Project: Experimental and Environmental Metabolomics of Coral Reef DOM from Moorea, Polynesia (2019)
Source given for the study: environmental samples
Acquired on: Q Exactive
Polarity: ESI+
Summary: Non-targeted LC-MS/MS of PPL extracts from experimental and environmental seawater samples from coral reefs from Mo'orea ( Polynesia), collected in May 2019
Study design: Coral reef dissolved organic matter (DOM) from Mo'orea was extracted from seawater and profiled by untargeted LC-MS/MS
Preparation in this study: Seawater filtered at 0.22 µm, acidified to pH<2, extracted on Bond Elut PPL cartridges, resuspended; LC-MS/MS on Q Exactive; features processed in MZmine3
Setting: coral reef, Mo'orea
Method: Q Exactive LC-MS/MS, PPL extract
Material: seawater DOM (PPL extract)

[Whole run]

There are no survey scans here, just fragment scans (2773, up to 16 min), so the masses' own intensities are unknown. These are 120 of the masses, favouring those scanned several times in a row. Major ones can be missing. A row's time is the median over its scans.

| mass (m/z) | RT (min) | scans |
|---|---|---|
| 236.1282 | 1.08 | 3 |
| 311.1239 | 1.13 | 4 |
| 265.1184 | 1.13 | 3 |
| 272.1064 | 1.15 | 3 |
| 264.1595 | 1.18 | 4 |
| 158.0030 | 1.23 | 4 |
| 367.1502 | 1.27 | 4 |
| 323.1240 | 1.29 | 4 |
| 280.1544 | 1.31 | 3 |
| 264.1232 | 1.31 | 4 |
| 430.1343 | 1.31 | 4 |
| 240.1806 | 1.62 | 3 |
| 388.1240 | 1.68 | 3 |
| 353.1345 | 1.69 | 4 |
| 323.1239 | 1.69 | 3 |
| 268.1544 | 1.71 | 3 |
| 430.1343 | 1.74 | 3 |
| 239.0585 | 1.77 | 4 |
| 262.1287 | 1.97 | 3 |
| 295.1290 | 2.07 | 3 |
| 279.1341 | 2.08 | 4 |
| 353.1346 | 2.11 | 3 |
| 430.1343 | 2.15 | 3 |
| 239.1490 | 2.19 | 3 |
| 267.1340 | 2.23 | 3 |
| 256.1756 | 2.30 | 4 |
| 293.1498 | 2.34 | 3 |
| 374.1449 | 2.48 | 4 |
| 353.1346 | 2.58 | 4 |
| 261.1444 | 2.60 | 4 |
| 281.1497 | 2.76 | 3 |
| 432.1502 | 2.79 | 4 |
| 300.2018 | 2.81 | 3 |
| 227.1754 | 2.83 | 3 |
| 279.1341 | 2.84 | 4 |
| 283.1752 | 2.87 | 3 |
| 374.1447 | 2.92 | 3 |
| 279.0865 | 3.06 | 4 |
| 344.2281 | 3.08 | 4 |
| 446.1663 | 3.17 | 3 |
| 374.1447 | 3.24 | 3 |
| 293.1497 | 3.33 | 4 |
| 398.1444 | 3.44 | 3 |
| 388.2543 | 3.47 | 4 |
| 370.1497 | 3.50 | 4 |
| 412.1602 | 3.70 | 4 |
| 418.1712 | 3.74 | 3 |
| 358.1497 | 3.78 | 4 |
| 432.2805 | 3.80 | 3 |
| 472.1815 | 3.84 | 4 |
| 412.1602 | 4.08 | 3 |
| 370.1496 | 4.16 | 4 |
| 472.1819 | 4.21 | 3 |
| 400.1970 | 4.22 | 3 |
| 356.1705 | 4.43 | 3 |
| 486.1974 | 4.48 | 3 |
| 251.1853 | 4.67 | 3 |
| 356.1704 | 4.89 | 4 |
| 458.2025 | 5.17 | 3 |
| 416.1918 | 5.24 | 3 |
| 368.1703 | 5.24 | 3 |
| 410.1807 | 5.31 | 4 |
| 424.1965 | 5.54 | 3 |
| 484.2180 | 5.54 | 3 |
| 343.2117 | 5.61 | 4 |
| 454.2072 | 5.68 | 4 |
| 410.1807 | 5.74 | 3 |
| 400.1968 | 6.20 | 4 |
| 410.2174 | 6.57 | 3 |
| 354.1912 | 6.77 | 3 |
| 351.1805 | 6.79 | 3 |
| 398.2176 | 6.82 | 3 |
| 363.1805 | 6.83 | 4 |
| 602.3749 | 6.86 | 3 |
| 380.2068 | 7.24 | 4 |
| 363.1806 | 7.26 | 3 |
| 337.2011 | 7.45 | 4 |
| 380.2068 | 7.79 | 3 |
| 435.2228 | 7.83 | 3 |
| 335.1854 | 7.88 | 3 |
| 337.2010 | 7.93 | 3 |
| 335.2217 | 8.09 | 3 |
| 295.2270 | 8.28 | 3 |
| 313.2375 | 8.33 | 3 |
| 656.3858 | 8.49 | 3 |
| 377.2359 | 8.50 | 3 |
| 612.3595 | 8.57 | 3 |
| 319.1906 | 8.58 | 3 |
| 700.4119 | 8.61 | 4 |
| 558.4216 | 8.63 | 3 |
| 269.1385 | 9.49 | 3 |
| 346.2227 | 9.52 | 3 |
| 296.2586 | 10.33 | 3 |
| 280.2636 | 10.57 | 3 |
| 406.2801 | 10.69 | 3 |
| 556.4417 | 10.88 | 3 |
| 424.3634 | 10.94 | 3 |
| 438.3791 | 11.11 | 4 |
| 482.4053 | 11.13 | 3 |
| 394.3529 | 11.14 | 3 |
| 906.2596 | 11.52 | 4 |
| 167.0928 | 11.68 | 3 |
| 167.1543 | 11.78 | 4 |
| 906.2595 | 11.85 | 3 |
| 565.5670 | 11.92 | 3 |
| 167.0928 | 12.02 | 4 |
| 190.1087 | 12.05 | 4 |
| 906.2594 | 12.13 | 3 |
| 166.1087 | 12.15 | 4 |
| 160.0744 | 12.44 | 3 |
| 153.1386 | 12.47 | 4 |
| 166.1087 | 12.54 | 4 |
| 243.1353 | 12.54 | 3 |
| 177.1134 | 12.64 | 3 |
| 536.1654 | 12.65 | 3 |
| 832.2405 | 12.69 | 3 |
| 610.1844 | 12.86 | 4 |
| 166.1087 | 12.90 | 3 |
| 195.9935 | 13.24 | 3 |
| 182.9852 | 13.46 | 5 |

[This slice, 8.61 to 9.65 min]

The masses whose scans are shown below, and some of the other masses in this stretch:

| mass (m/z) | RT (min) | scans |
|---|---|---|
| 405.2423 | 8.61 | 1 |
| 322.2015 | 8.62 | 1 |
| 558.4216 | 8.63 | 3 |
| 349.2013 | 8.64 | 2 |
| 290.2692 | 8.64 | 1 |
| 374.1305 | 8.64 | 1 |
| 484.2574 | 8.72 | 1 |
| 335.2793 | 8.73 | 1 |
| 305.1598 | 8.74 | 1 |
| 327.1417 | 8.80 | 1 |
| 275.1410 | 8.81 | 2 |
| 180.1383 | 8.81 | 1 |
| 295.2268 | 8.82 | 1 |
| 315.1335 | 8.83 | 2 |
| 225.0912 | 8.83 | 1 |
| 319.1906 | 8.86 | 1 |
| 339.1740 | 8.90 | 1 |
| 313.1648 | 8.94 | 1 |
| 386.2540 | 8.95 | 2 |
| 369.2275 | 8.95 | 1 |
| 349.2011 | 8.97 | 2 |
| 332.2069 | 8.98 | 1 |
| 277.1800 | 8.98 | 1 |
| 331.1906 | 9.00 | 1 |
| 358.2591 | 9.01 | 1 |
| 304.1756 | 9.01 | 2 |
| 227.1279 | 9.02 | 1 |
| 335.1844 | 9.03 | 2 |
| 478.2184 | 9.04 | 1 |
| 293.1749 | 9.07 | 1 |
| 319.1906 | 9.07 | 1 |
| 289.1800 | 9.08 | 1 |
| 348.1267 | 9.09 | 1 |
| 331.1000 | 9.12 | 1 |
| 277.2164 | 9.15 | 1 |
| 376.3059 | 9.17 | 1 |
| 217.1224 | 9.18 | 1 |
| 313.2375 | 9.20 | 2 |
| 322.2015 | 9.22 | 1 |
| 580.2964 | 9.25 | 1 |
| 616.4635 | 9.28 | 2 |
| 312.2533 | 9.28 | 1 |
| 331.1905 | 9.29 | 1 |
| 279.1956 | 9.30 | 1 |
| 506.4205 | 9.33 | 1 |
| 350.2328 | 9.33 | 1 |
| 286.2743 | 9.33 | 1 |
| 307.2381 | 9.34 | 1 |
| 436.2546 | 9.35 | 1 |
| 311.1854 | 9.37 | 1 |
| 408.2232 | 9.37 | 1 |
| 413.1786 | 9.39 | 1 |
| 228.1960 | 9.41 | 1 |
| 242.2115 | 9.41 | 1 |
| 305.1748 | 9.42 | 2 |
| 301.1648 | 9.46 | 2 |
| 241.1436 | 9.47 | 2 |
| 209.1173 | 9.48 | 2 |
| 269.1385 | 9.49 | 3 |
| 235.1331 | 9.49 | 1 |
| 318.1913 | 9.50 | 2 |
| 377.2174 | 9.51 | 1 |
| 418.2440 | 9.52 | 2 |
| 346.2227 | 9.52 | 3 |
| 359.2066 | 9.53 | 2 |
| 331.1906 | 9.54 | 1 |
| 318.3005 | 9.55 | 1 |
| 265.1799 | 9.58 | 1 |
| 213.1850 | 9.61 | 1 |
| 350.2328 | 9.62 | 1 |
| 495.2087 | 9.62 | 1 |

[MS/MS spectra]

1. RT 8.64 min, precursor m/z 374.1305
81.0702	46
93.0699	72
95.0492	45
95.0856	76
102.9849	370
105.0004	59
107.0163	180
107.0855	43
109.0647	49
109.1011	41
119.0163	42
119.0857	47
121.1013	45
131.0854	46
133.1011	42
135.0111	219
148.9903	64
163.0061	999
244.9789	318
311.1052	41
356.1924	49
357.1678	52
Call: Tentative composition C13H28NO7S2+. (p = 0.71).
Ranked candidates for C13H24O7S2 [M+NH4]+:
  0.10 COC(=O)CSC(C(=O)OC(C)(C)C)S(=O)(=O)OC(C)(C)C (in silico)
  0.90 something else
Fragment ions:
  244.9789 = C5H9O7S2+
  163.0061 = C5H7O4S+
  148.9903 = C4H5O4S+
  135.0111 = C4H7O3S+
  133.1011 = C10H13+
  131.0854 = C10H11+
  121.1013 = C9H13+
  119.0857 = C9H11+
  119.0163 = C4H7O2S+
  109.1011 = C8H13+
  109.0647 = C7H9O+
  107.0855 = C8H11+
  107.0163 = C3H7O2S+
  105.0004 = C3H5O2S+
  102.9849 = C3H3O2S+
  95.0856 = C7H11+
  95.0492 = C6H7O+
  93.0699 = C7H9+
  81.0702 = C6H9+

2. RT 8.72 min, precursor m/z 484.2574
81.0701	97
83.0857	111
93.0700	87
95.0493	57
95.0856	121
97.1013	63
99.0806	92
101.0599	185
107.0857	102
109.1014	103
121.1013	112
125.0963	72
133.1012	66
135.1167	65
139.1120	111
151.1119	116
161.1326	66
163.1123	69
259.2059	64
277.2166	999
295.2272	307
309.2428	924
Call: C21H42NO9S+; most likely C21H38O9S as [M+NH4]+. No structure assigned. (p = 0.80).
Fragment ions:
  309.2428 = C19H33O3+
  295.2272 = C18H31O3+
  277.2166 = C18H29O2+
  259.2059 = C18H27O+
  163.1123 = C11H15O+
  161.1326 = C12H17+
  151.1119 = C10H15O+
  139.1120 = C9H15O+
  135.1167 = C10H15+
  133.1012 = C10H13+
  125.0963 = C8H13O+
  121.1013 = C9H13+
  109.1014 = C8H13+
  107.0857 = C8H11+
  101.0599 = C5H9O2+
  99.0806 = C6H11O+
  97.1013 = C7H13+
  95.0856 = C7H11+
  95.0493 = C6H7O+
  93.0700 = C7H9+
  83.0857 = C6H11+
  81.0701 = C6H9+

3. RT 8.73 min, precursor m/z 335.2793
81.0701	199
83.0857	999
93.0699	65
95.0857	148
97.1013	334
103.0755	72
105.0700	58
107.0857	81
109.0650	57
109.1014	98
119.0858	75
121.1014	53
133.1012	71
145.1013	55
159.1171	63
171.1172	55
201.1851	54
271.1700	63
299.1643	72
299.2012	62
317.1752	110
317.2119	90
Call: C18H39O5+; most likely C18H38O5 as [M+H]+. No structure assigned. (p = 0.86).
Fragment ions:
  201.1851 = C12H25O2+
  159.1171 = C12H15+
  145.1013 = C11H13+
  133.1012 = C10H13+
  121.1014 = C9H13+
  119.0858 = C9H11+
  109.1014 = C8H13+
  109.0650 = C7H9O+
  107.0857 = C8H11+
  105.0700 = C8H9+
  103.0755 = C5H11O2+
  97.1013 = C7H13+
  95.0857 = C7H11+
  93.0699 = C7H9+
  83.0857 = C6H11+
  81.0701 = C6H9+

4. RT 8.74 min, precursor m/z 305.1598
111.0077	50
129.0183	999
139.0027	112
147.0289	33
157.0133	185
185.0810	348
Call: [M+H]+ of C14H24O7; a weak lead is 5-butoxy-3-butoxycarbonyl-3-hydroxy-5-oxopentanoic acid, CCCCOC(=O)CC(O)(CC(=O)O)C(=O)OCCCC or something close to it. (p = 0.52).
Ranked candidates for C14H24O7 [M+H]+:
  0.31 5-butoxy-3-butoxycarbonyl-3-hydroxy-5-oxopentanoic acid, CCCCOC(=O)CC(O)(CC(=O)O)C(=O)OCCCC
  0.22 1,3-Dibutyl citrate, CCCCOC(=O)CC(O)(CC(=O)OCCCC)C(=O)O
  0.03 CCCCOC(=O)CC(O)(CC(=O)OCC)C(=O)OCC
  0.44 something else
Fragment ions:
  185.0810 = C9H13O4+
  157.0133 = C6H5O5+
  129.0183 = C5H5O4+
  111.0077 = C5H3O3+

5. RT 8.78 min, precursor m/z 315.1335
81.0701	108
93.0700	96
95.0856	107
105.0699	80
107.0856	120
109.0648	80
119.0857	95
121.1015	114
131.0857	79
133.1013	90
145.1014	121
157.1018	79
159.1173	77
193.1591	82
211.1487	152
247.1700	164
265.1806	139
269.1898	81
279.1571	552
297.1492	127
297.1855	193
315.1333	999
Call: C14H25ClNaO4+; most likely C14H25ClO4 as [M+Na]+. No structure assigned. (p = 0.82).
Fragment ions:
  315.1333 = C14H25ClNaO4+ precursor
  279.1571 = C14H24NaO4+ (loss of HCl)
  193.1591 = C13H21O+
  159.1173 = C12H15+
  157.1018 = C12H13+
  145.1014 = C11H13+
  133.1013 = C10H13+
  131.0857 = C10H11+
  121.1015 = C9H13+
  119.0857 = C9H11+
  109.0648 = C7H9O+
  107.0856 = C8H11+
  105.0699 = C8H9+
  95.0856 = C7H11+
  93.0700 = C7H9+
  81.0701 = C6H9+

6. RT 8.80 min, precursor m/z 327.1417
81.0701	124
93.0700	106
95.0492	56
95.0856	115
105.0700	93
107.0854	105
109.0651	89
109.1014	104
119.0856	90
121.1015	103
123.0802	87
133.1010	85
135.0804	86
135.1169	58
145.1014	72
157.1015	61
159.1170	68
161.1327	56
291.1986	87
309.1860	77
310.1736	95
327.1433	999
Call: Comes out with scan 4, and the two masses fit one molecule, C14H24O7, as [M+H]+ there and [M+Na]+ here. So this ion is probably C14H24NaO7+.
Fragment ions:
  327.1433 = C14H24NaO7+ precursor
  161.1327 = C12H17+
  159.1170 = C12H15+
  157.1015 = C12H13+
  145.1014 = C11H13+
  135.1169 = C10H15+
  135.0804 = C9H11O+
  133.1010 = C10H13+
  123.0802 = C8H11O+
  121.1015 = C9H13+
  119.0856 = C9H11+
  109.1014 = C8H13+
  109.0651 = C7H9O+
  107.0854 = C8H11+
  105.0700 = C8H9+
  95.0856 = C7H11+
  95.0492 = C6H7O+
  93.0700 = C7H9+
  81.0701 = C6H9+

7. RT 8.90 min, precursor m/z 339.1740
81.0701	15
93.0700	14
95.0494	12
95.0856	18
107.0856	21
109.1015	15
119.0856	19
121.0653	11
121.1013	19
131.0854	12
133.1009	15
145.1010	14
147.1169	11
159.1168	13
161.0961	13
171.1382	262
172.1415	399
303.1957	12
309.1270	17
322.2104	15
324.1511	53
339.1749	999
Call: Fragments with one fitting formula: 171.1382 C10H19O2+, 107.0856 C8H11+.

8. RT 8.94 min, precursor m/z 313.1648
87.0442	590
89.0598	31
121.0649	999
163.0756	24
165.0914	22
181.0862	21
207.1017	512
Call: C16H25O6+; most likely C16H24O6 as [M+H]+. No structure assigned. (p = 0.85).
Ranked candidates for C16H24O6 [M+H]+:
  0.16 COc1ccc(CCC(=O)OCCOCCOCCO)cc1 (in silico)
  0.84 something else
Fragment ions:
  207.1017 = C12H15O3+
  121.0649 = C8H9O+
  87.0442 = C4H7O2+

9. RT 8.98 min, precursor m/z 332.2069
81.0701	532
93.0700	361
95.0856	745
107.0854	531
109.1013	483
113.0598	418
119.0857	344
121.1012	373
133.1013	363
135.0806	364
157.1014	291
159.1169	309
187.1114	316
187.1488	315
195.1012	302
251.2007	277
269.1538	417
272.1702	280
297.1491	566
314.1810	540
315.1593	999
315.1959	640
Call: Tentative composition C16H30NO6+. (p = 0.56).
Fragment ions:
  187.1488 = C14H19+
  187.1114 = C13H15O+
  159.1169 = C12H15+
  157.1014 = C12H13+
  135.0806 = C9H11O+
  133.1013 = C10H13+
  121.1012 = C9H13+
  119.0857 = C9H11+
  113.0598 = C6H9O2+
  109.1013 = C8H13+
  107.0854 = C8H11+
  95.0856 = C7H11+
  93.0700 = C7H9+
  81.0701 = C6H9+

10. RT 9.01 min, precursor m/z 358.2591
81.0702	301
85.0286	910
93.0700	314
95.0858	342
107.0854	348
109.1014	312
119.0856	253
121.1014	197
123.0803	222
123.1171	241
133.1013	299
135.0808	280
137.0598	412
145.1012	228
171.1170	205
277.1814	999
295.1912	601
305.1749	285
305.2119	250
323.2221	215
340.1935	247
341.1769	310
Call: C19H36NO5+; most likely C19H32O5 as [M+NH4]+. No structure assigned. (p = 0.90).
Fragment ions:
  323.2221 = C19H31O4+ (loss of H2O + NH3)
  305.2119 = C19H29O3+ (loss of 2 H2O + NH3)
  295.1912 = C17H27O4+
  171.1170 = C13H15+
  145.1012 = C11H13+
  137.0598 = C8H9O2+
  135.0808 = C9H11O+
  133.1013 = C10H13+
  123.1171 = C9H15+
  123.0803 = C8H11O+
  121.1014 = C9H13+
  119.0856 = C9H11+
  109.1014 = C8H13+
  107.0854 = C8H11+
  95.0858 = C7H11+
  93.0700 = C7H9+
  85.0286 = C4H5O2+
  81.0702 = C6H9+

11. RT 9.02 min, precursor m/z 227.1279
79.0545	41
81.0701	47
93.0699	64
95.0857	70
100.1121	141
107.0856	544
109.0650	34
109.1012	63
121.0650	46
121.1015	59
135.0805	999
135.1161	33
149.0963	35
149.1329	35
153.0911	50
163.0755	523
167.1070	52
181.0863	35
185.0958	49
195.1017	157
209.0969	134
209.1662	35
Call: C12H19O4+; most likely C12H18O4 as [M+H]+. No structure assigned. (p = 0.89).
Fragment ions:
  195.1017 = C11H15O3+ (loss of CH4O)
  167.1070 = C10H15O2+ (loss of C2H4O2)
  163.0755 = C10H11O2+
  153.0911 = C9H13O2+ (loss of C3H6O2)
  135.0805 = C9H11O+ (loss of C3H8O3)
  121.1015 = C9H13+
  121.0650 = C8H9O+
  109.1012 = C8H13+
  107.0856 = C8H11+
  95.0857 = C7H11+
  93.0699 = C7H9+
  81.0701 = C6H9+
  79.0545 = C6H7+

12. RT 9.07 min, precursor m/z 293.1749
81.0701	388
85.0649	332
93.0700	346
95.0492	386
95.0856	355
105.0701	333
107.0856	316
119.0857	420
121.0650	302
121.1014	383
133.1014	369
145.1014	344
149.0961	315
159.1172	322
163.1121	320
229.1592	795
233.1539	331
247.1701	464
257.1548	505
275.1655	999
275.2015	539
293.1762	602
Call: Ion formula C17H25O4+; adduct and structure open. (p = 0.99).
Fragment ions:
  293.1762 = C17H25O4+ precursor
  257.1548 = C17H21O2+ (loss of 2 H2O)
  247.1701 = C16H23O2+ (loss of CH2O2)
  233.1539 = C15H21O2+ (loss of C2H4O2)
  229.1592 = C16H21O+ (loss of CH2O2 + H2O)
  163.1121 = C11H15O+
  159.1172 = C12H15+
  149.0961 = C10H13O+
  145.1014 = C11H13+
  133.1014 = C10H13+
  121.1014 = C9H13+
  121.0650 = C8H9O+
  119.0857 = C9H11+
  107.0856 = C8H11+
  105.0701 = C8H9+
  95.0856 = C7H11+
  95.0492 = C6H7O+
  93.0700 = C7H9+
  85.0649 = C5H9O+
  81.0701 = C6H9+

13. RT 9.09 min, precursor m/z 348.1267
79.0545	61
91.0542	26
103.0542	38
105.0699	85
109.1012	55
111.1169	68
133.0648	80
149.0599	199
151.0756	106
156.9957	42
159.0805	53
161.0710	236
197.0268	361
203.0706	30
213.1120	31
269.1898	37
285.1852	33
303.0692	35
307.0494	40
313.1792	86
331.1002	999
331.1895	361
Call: [M+NH4]+ of C18H18O4S; probably 4,4'-Sulfonylbis[2-(prop-2-en-1-yl)phenol], C=CCc1cc(S(=O)(=O)c2ccc(O)c(CC=C)c2)ccc1O or a near isomer. (p = 0.76).
Ranked candidates for C18H18O4S [M+NH4]+:
  0.10 4,4'-Sulfonylbis[2-(prop-2-en-1-yl)phenol], C=CCc1cc(S(=O)(=O)c2ccc(O)c(CC=C)c2)ccc1O
  0.08 1-prop-2-enoxy-4-(4-prop-2-enoxyphenyl)sulfonylbenzene, C=CCOc1ccc(S(=O)(=O)c2ccc(OCC=C)cc2)cc1
  0.82 something else
Fragment ions:
  331.1002 = C18H19O4S+ (loss of NH3)
  197.0268 = C9H9O3S+
  159.0805 = C11H11O+
  156.9957 = C6H5O3S+
  151.0756 = C9H11O2+
  149.0599 = C9H9O2+
  133.0648 = C9H9O+
  111.1169 = C8H15+
  109.1012 = C8H13+
  105.0699 = C8H9+
  79.0545 = C6H7+

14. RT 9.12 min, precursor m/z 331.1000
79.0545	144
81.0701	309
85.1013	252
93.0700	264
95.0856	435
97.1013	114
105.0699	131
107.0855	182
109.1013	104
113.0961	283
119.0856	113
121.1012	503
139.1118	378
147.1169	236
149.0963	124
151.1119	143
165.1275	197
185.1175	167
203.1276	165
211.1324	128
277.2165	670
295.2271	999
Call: Elutes with scan 13, and the two masses fit one molecule, C18H18O4S, as [M+NH4]+ there and [M+H]+ here. The ion is then C18H19O4S+.
Fragment ions:
  151.1119 = C10H15O+
  149.0963 = C10H13O+
  147.1169 = C11H15+
  121.1012 = C9H13+
  119.0856 = C9H11+
  113.0961 = C7H13O+
  109.1013 = C8H13+
  107.0855 = C8H11+
  105.0699 = C8H9+
  97.1013 = C7H13+
  95.0856 = C7H11+
  93.0700 = C7H9+
  85.1013 = C6H13+
  81.0701 = C6H9+
  79.0545 = C6H7+

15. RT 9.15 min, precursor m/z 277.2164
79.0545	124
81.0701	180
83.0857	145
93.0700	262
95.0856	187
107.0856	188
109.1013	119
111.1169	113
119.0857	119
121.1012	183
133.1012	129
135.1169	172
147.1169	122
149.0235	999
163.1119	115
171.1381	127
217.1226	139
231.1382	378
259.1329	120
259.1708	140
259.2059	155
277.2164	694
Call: Ion formula C18H29O2+; adduct and structure open. (p = 1.00).
Fragment ions:
  277.2164 = C18H29O2+ precursor
  259.2059 = C18H27O+ (loss of H2O)
  171.1381 = C10H19O2+
  163.1119 = C11H15O+
  147.1169 = C11H15+
  135.1169 = C10H15+
  133.1012 = C10H13+
  121.1012 = C9H13+
  119.0857 = C9H11+
  111.1169 = C8H15+
  109.1013 = C8H13+
  107.0856 = C8H11+
  95.0856 = C7H11+
  93.0700 = C7H9+
  83.0857 = C6H11+
  81.0701 = C6H9+
  79.0545 = C6H7+

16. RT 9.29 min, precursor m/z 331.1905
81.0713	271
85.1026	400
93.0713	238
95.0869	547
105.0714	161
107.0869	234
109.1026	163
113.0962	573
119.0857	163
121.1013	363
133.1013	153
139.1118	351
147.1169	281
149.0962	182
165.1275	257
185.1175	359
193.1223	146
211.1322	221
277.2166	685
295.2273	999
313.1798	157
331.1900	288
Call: Ion formula C20H27O4+; adduct and structure open.

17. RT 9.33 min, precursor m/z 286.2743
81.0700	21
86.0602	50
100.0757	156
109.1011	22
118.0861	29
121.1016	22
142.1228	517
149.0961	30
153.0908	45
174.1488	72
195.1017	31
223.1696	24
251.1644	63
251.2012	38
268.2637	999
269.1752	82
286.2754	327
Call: C17H36NO2+; most likely C17H35NO2 as [M+H]+. No structure assigned. A better scan would help confirm this. (p = 0.80).
Fragment ions:
  286.2754 = C17H36NO2+ precursor
  268.2637 = C17H34NO+ (loss of H2O)
  174.1488 = C9H20NO2+
  142.1228 = C8H16NO+
  100.0757 = C5H10NO+
  86.0602 = C4H8NO+

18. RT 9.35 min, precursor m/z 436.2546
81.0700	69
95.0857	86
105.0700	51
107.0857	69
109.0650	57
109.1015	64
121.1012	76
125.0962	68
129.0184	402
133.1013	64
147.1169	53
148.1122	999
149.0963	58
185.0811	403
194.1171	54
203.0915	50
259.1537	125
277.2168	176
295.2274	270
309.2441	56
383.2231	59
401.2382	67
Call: Ion formula C20H38NO9+; adduct and structure open. A better scan would help confirm this. (p = 0.94).
Fragment ions:
  295.2274 = C18H31O3+
  277.2168 = C18H29O2+
  259.1537 = C13H23O5+
  203.0915 = C9H15O5+
  194.1171 = C11H16NO2+
  185.0811 = C9H13O4+
  149.0963 = C10H13O+
  147.1169 = C11H15+
  133.1013 = C10H13+
  129.0184 = C5H5O4+
  125.0962 = C8H13O+
  121.1012 = C9H13+
  109.1015 = C8H13+
  109.0650 = C7H9O+
  107.0857 = C8H11+
  105.0700 = C8H9+
  95.0857 = C7H11+
  81.0700 = C6H9+

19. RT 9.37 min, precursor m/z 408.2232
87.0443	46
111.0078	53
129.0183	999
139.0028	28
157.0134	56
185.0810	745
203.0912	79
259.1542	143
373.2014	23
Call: [M+NH4]+ of C18H30O9; a weak lead is CCCCOC(=O)CC(O)(CC(=O)OCC(=O)OCC)C(=O)OCCCC or something close to it. (p = 0.51).
Ranked candidates for C18H30O9 [M+NH4]+:
  0.09 CCCCOC(=O)CC(O)(CC(=O)OCC(=O)OCC)C(=O)OCCCC
  0.07 CCCCOC(=O)CC(O)(CC(=O)OCCCC)C(=O)OCC(=O)OCC
  0.06 CCCCOC(=O)CC(O)(CC(=O)OCCCC(=O)O)C(=O)OCCCC (in silico)
  0.04 CCCCOC(=O)CC(CC(=O)OCCCC)(OC(=O)OCC)C(=O)OC
  0.74 something else
Fragment ions:
  259.1542 = C13H23O5+
  203.0912 = C9H15O5+
  185.0810 = C9H13O4+
  157.0134 = C6H5O5+
  129.0183 = C5H5O4+
  111.0078 = C5H3O3+
  87.0443 = C4H7O2+

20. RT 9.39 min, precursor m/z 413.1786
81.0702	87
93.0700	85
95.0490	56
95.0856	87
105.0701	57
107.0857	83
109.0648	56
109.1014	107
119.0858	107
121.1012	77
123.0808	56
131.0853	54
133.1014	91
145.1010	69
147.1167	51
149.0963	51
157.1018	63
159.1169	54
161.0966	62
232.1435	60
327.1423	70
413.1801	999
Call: Comes out with scan 19, and the two masses fit one molecule, C18H30O9, as [M+NH4]+ there and [M+Na]+ here. The ion is then C18H30NaO9+.
Fragment ions:
  413.1801 = C18H30NaO9+ precursor
  327.1423 = C14H24NaO7+ (loss of C4H6O2)
  161.0966 = C11H13O+
  159.1169 = C12H15+
  157.1018 = C12H13+
  149.0963 = C10H13O+
  147.1167 = C11H15+
  145.1010 = C11H13+
  133.1014 = C10H13+
  131.0853 = C10H11+
  123.0808 = C8H11O+
  121.1012 = C9H13+
  119.0858 = C9H11+
  109.1014 = C8H13+
  109.0648 = C7H9O+
  107.0857 = C8H11+
  105.0701 = C8H9+
  95.0856 = C7H11+
  95.0490 = C6H7O+
  93.0700 = C7H9+
  81.0702 = C6H9+

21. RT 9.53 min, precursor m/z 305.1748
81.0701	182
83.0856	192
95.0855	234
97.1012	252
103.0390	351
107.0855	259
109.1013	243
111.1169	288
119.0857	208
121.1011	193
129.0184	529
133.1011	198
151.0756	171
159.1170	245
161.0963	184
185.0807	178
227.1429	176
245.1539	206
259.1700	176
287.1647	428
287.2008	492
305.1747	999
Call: Ion formula C18H25O4+; adduct and structure open. (p = 1.00).
Fragment ions:
  305.1747 = C18H25O4+ precursor
  287.1647 = C18H23O3+ (loss of H2O)
  259.1700 = C17H23O2+ (loss of CH2O2)
  245.1539 = C16H21O2+ (loss of C2H4O2)
  227.1429 = C16H19O+ (loss of C2H6O3)
  185.0807 = C9H13O4+
  161.0963 = C11H13O+
  159.1170 = C12H15+
  151.0756 = C9H11O2+
  133.1011 = C10H13+
  129.0184 = C5H5O4+
  121.1011 = C9H13+
  119.0857 = C9H11+
  111.1169 = C8H15+
  109.1013 = C8H13+
  107.0855 = C8H11+
  103.0390 = C4H7O3+
  97.1012 = C7H13+
  95.0855 = C7H11+
  83.0856 = C6H11+
  81.0701 = C6H9+

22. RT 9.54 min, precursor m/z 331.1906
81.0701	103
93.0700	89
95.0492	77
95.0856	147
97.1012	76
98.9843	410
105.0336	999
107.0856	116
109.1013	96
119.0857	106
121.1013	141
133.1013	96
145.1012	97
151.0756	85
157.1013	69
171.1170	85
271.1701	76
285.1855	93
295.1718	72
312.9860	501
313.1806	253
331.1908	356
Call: Ion formula C20H27O4+; adduct and structure open. (p = 1.00).
Fragment ions:
  331.1908 = C20H27O4+ precursor
  313.1806 = C20H25O3+ (loss of H2O)
  285.1855 = C19H25O2+ (loss of CH2O2)
  271.1701 = C18H23O2+ (loss of C2H4O2)
  171.1170 = C13H15+
  157.1013 = C12H13+
  151.0756 = C9H11O2+
  145.1012 = C11H13+
  133.1013 = C10H13+
  121.1013 = C9H13+
  119.0857 = C9H11+
  109.1013 = C8H13+
  107.0856 = C8H11+
  105.0336 = C7H5O+
  97.1012 = C7H13+
  95.0856 = C7H11+
  95.0492 = C6H7O+
  93.0700 = C7H9+
  81.0701 = C6H9+

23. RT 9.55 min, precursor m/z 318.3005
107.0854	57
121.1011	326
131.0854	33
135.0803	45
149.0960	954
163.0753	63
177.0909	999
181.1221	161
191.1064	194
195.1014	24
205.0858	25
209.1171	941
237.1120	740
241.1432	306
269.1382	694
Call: Ion formula C18H40NO3+; adduct and structure open. This ion alone may not settle the call. Much of the strong signal is not assigned to this ion.

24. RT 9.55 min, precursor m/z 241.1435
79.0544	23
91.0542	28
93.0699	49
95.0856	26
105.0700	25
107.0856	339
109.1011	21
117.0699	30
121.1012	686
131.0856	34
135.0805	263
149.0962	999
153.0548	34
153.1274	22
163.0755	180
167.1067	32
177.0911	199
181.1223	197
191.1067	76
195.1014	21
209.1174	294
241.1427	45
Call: C13H21O4+; most likely C13H20O4 as [M+H]+. No structure assigned. (p = 0.94).
Fragment ions:
  241.1427 = C13H21O4+ precursor
  209.1174 = C12H17O3+ (loss of CH4O)
  191.1067 = C12H15O2+
  181.1223 = C11H17O2+ (loss of C2H4O2)
  177.0911 = C11H13O2+
  163.0755 = C10H11O2+
  149.0962 = C10H13O+ (loss of C3H8O3)
  135.0805 = C9H11O+
  121.1012 = C9H13+
  107.0856 = C8H11+
  93.0699 = C7H9+

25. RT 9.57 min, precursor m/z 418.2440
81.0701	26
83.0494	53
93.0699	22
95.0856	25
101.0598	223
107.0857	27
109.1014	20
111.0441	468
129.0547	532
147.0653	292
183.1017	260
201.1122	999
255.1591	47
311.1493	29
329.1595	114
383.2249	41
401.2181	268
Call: Ion formula C20H36NO8+; adduct and structure open. (p = 1.00).
Fragment ions:
  401.2181 = C20H33O8+ (loss of NH3)
  329.1595 = C16H25O7+ (loss of C4H11NO)
  255.1591 = C14H23O4+
  201.1122 = C10H17O4+
  183.1017 = C10H15O3+
  147.0653 = C6H11O4+
  129.0547 = C6H9O3+
  111.0441 = C6H7O2+
  101.0598 = C5H9O2+
  83.0494 = C5H7O+

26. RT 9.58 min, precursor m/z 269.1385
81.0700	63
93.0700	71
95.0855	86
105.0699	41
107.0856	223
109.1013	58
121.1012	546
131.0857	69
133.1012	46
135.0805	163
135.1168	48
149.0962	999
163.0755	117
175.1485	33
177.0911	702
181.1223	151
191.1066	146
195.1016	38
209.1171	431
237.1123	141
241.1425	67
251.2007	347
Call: Ion formula C14H21O5+; adduct and structure open. (p = 1.00).
Fragment ions:
  237.1123 = C13H17O4+ (loss of CH4O)
  209.1171 = C12H17O3+ (loss of C2H4O2)
  191.1066 = C12H15O2+ (loss of C2H6O3)
  181.1223 = C11H17O2+ (loss of C3H4O3)
  177.0911 = C11H13O2+ (loss of C3H8O3)
  163.0755 = C10H11O2+
  149.0962 = C10H13O+
  135.1168 = C10H15+
  135.0805 = C9H11O+
  133.1012 = C10H13+
  131.0857 = C10H11+
  121.1012 = C9H13+
  109.1013 = C8H13+
  107.0856 = C8H11+
  105.0699 = C8H9+
  95.0855 = C7H11+
  93.0700 = C7H9+
  81.0700 = C6H9+

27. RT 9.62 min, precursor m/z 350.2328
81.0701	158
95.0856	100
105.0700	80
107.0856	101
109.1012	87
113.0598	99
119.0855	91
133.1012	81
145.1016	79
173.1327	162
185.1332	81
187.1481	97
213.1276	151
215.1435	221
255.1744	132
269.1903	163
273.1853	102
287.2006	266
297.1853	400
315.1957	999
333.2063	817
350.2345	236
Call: C20H32NO4+; most likely C20H28O4 as [M+NH4]+. No structure assigned. (p = 0.98).
Fragment ions:
  350.2345 = C20H32NO4+ precursor
  333.2063 = C20H29O4+ (loss of NH3)
  315.1957 = C20H27O3+ (loss of H2O + NH3)
  297.1853 = C20H25O2+ (loss of 2 H2O + NH3)
  287.2006 = C19H27O2+ (loss of CH5NO2)
  273.1853 = C18H25O2+ (loss of C2H7NO2)
  269.1903 = C19H25O+
  255.1744 = C18H23O+
  215.1435 = C15H19O+
  187.1481 = C14H19+
  185.1332 = C14H17+
  173.1327 = C13H17+
  145.1016 = C11H13+
  133.1012 = C10H13+
  119.0855 = C9H11+
  113.0598 = C6H9O2+
  109.1012 = C8H13+
  107.0856 = C8H11+
  105.0700 = C8H9+
  95.0856 = C7H11+
  81.0701 = C6H9+

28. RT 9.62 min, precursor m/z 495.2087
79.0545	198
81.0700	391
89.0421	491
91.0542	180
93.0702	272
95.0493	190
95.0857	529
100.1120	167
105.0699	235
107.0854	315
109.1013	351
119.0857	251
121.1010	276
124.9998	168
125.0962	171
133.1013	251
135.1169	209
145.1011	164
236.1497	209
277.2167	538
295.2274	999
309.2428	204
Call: Fragments with one fitting formula: 145.1011 C11H13+, 135.1169 C10H15+, 133.1013 C10H13+, 125.0962 C8H13O+, 121.1010 C9H13+, 119.0857 C9H11+, 109.1013 C8H13+, 107.0854 C8H11+, 105.0699 C8H9+, 100.1120 C6H14N+, 95.0857 C7H11+, 95.0493 C6H7O+, 93.0702 C7H9+, 91.0542 C7H7+, 81.0700 C6H9+, 79.0545 C6H7+. Commonly read as 91.0542 (benzyl or tropylium), though other structures fit.

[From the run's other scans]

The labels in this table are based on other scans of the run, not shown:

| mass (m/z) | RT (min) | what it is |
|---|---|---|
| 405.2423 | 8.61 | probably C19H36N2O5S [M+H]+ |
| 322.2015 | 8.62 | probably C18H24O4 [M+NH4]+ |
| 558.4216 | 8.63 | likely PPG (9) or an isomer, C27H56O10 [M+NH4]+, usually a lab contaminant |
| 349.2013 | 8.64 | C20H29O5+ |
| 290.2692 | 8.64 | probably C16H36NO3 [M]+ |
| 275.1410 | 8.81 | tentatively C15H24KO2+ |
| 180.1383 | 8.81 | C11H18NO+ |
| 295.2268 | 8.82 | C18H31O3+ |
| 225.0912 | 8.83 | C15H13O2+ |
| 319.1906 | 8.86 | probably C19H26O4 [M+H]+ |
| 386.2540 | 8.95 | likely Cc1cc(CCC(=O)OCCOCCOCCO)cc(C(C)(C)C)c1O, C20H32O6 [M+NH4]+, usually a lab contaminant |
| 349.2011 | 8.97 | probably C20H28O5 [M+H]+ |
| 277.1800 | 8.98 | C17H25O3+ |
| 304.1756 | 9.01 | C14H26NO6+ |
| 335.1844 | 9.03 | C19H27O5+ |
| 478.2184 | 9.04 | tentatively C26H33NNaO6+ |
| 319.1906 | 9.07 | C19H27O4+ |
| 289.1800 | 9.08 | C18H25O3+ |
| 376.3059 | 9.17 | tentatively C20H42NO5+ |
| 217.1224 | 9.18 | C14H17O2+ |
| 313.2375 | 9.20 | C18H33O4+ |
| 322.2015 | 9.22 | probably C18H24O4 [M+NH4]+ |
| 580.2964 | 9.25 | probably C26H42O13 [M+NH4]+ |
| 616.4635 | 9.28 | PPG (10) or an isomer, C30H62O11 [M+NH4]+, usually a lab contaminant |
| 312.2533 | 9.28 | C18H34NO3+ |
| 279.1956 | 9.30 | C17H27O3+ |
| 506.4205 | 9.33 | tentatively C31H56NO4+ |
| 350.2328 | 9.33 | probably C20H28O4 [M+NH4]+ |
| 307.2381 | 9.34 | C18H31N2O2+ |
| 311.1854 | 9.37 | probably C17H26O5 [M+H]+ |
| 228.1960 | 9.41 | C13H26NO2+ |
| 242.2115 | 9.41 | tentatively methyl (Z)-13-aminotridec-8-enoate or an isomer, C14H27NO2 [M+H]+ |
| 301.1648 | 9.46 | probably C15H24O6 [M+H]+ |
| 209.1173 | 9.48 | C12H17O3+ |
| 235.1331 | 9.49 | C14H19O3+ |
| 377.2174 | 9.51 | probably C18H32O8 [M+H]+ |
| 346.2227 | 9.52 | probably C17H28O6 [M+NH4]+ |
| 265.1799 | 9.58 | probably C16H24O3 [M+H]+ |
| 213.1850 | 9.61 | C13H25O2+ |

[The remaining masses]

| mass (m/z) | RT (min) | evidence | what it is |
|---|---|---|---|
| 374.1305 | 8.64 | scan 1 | tentatively C13H28NO7S2+ |
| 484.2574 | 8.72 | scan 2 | probably C21H38O9S [M+NH4]+ |
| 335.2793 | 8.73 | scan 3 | probably C18H38O5 [M+H]+ |
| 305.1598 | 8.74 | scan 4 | tentatively 5-butoxy-3-butoxycarbonyl-3-hydroxy-5-oxopentanoic acid or an isomer, C14H24O7 [M+H]+ |
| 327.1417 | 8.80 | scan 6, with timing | probably [M+Na]+ of the molecule that gives 305.1598 (C14H24O7) |
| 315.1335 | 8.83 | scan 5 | probably C14H25ClO4 [M+Na]+ |
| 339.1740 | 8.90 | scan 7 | unlabelled |
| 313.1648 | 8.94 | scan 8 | probably C16H24O6 [M+H]+ |
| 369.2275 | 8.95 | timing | probably [M+H]+ of the molecule that gives 386.2540 (likely Cc1cc(CCC(=O)OCCOCCOCCO)cc(C(C)(C)C)c1O), usually a lab contaminant |
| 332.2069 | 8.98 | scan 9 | tentatively C16H30NO6+ |
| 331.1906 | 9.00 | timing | probably [M+H-H2O]+ of the molecule that gives 349.2011 (C20H28O5) |
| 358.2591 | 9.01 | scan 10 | probably C19H32O5 [M+NH4]+ |
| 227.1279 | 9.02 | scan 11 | probably C12H18O4 [M+H]+ |
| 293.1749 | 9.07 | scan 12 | C17H25O4+ |
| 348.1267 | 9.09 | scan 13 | likely 4,4'-Sulfonylbis[2-(prop-2-en-1-yl)phenol] or an isomer, C18H18O4S [M+NH4]+, usually a lab contaminant |
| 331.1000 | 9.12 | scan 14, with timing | probably [M+H]+ of the molecule that gives 348.1267 (likely 4,4'-Sulfonylbis[2-(prop-2-en-1-yl)phenol] or an isomer), usually a lab contaminant |
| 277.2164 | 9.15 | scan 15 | C18H29O2+ |
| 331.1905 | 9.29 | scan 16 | probably C20H27O4+ |
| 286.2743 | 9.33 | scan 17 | probably C17H35NO2 [M+H]+ |
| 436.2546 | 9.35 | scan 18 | probably C20H38NO9+ |
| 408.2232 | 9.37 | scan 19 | tentatively CCCCOC(=O)CC(O)(CC(=O)OCC(=O)OCC)C(=O)OCCCC or an isomer, C18H30O9 [M+NH4]+ |
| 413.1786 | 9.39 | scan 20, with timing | probably [M+Na]+ of the molecule that gives 408.2232 (tentatively CCCCOC(=O)CC(O)(CC(=O)OCC(=O)OCC)C(=O)OCCCC or an isomer) |
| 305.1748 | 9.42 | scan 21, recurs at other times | C18H25O4+ (perhaps background, or a peak's tail) |
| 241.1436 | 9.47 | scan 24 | probably C13H20O4 [M+H]+ |
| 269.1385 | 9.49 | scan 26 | C14H21O5+ |
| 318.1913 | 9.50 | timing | probably [M+NH4]+ of the molecule that gives 301.1648 (C15H24O6) |
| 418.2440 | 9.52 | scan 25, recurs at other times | C20H36NO8+ (perhaps background, or a peak's tail) |
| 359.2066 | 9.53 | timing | probably [M+H-H2O]+ of the molecule that gives 377.2174 (C18H32O8) |
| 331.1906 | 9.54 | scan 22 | C20H27O4+ |
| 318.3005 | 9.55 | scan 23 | probably C18H40NO3+ (the spectrum may be mixed) |
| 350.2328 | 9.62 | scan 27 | probably C20H28O4 [M+NH4]+ |
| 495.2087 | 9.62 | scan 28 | unlabelled |

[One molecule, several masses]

- At 8.74 min, 2 masses probably come from one molecule, tentatively 5-butoxy-3-butoxycarbonyl-3-hydroxy-5-oxopentanoic acid or an isomer (C14H24O7): 305.1598 [M+H]+ and 327.1417 [M+Na]+.
- At 8.95 min, 2 masses probably come from one molecule, likely Cc1cc(CCC(=O)OCCOCCOCCO)cc(C(C)(C)C)c1O (C20H32O6), usually a lab contaminant: 386.2540 [M+NH4]+ and 369.2275 [M+H]+.
- At 8.97 min, 2 masses probably come from one molecule, C20H28O5: 349.2011 [M+H]+ and 331.1906 [M+H-H2O]+.
- At 9.09 min, 2 masses probably come from one molecule, likely 4,4'-Sulfonylbis[2-(prop-2-en-1-yl)phenol] or an isomer (C18H18O4S), usually a lab contaminant: 348.1267 [M+NH4]+ and 331.1000 [M+H]+.
- At 9.37 min, 2 masses probably come from one molecule, tentatively CCCCOC(=O)CC(O)(CC(=O)OCC(=O)OCC)C(=O)OCCCC or an isomer (C18H30O9): 408.2232 [M+NH4]+ and 413.1786 [M+Na]+.
- At 9.46 min, 2 masses probably come from one molecule, C15H24O6: 301.1648 [M+H]+ and 318.1913 [M+NH4]+.
- At 9.51 min, 2 masses probably come from one molecule, C18H32O8: 377.2174 [M+H]+ and 359.2066 [M+H-H2O]+.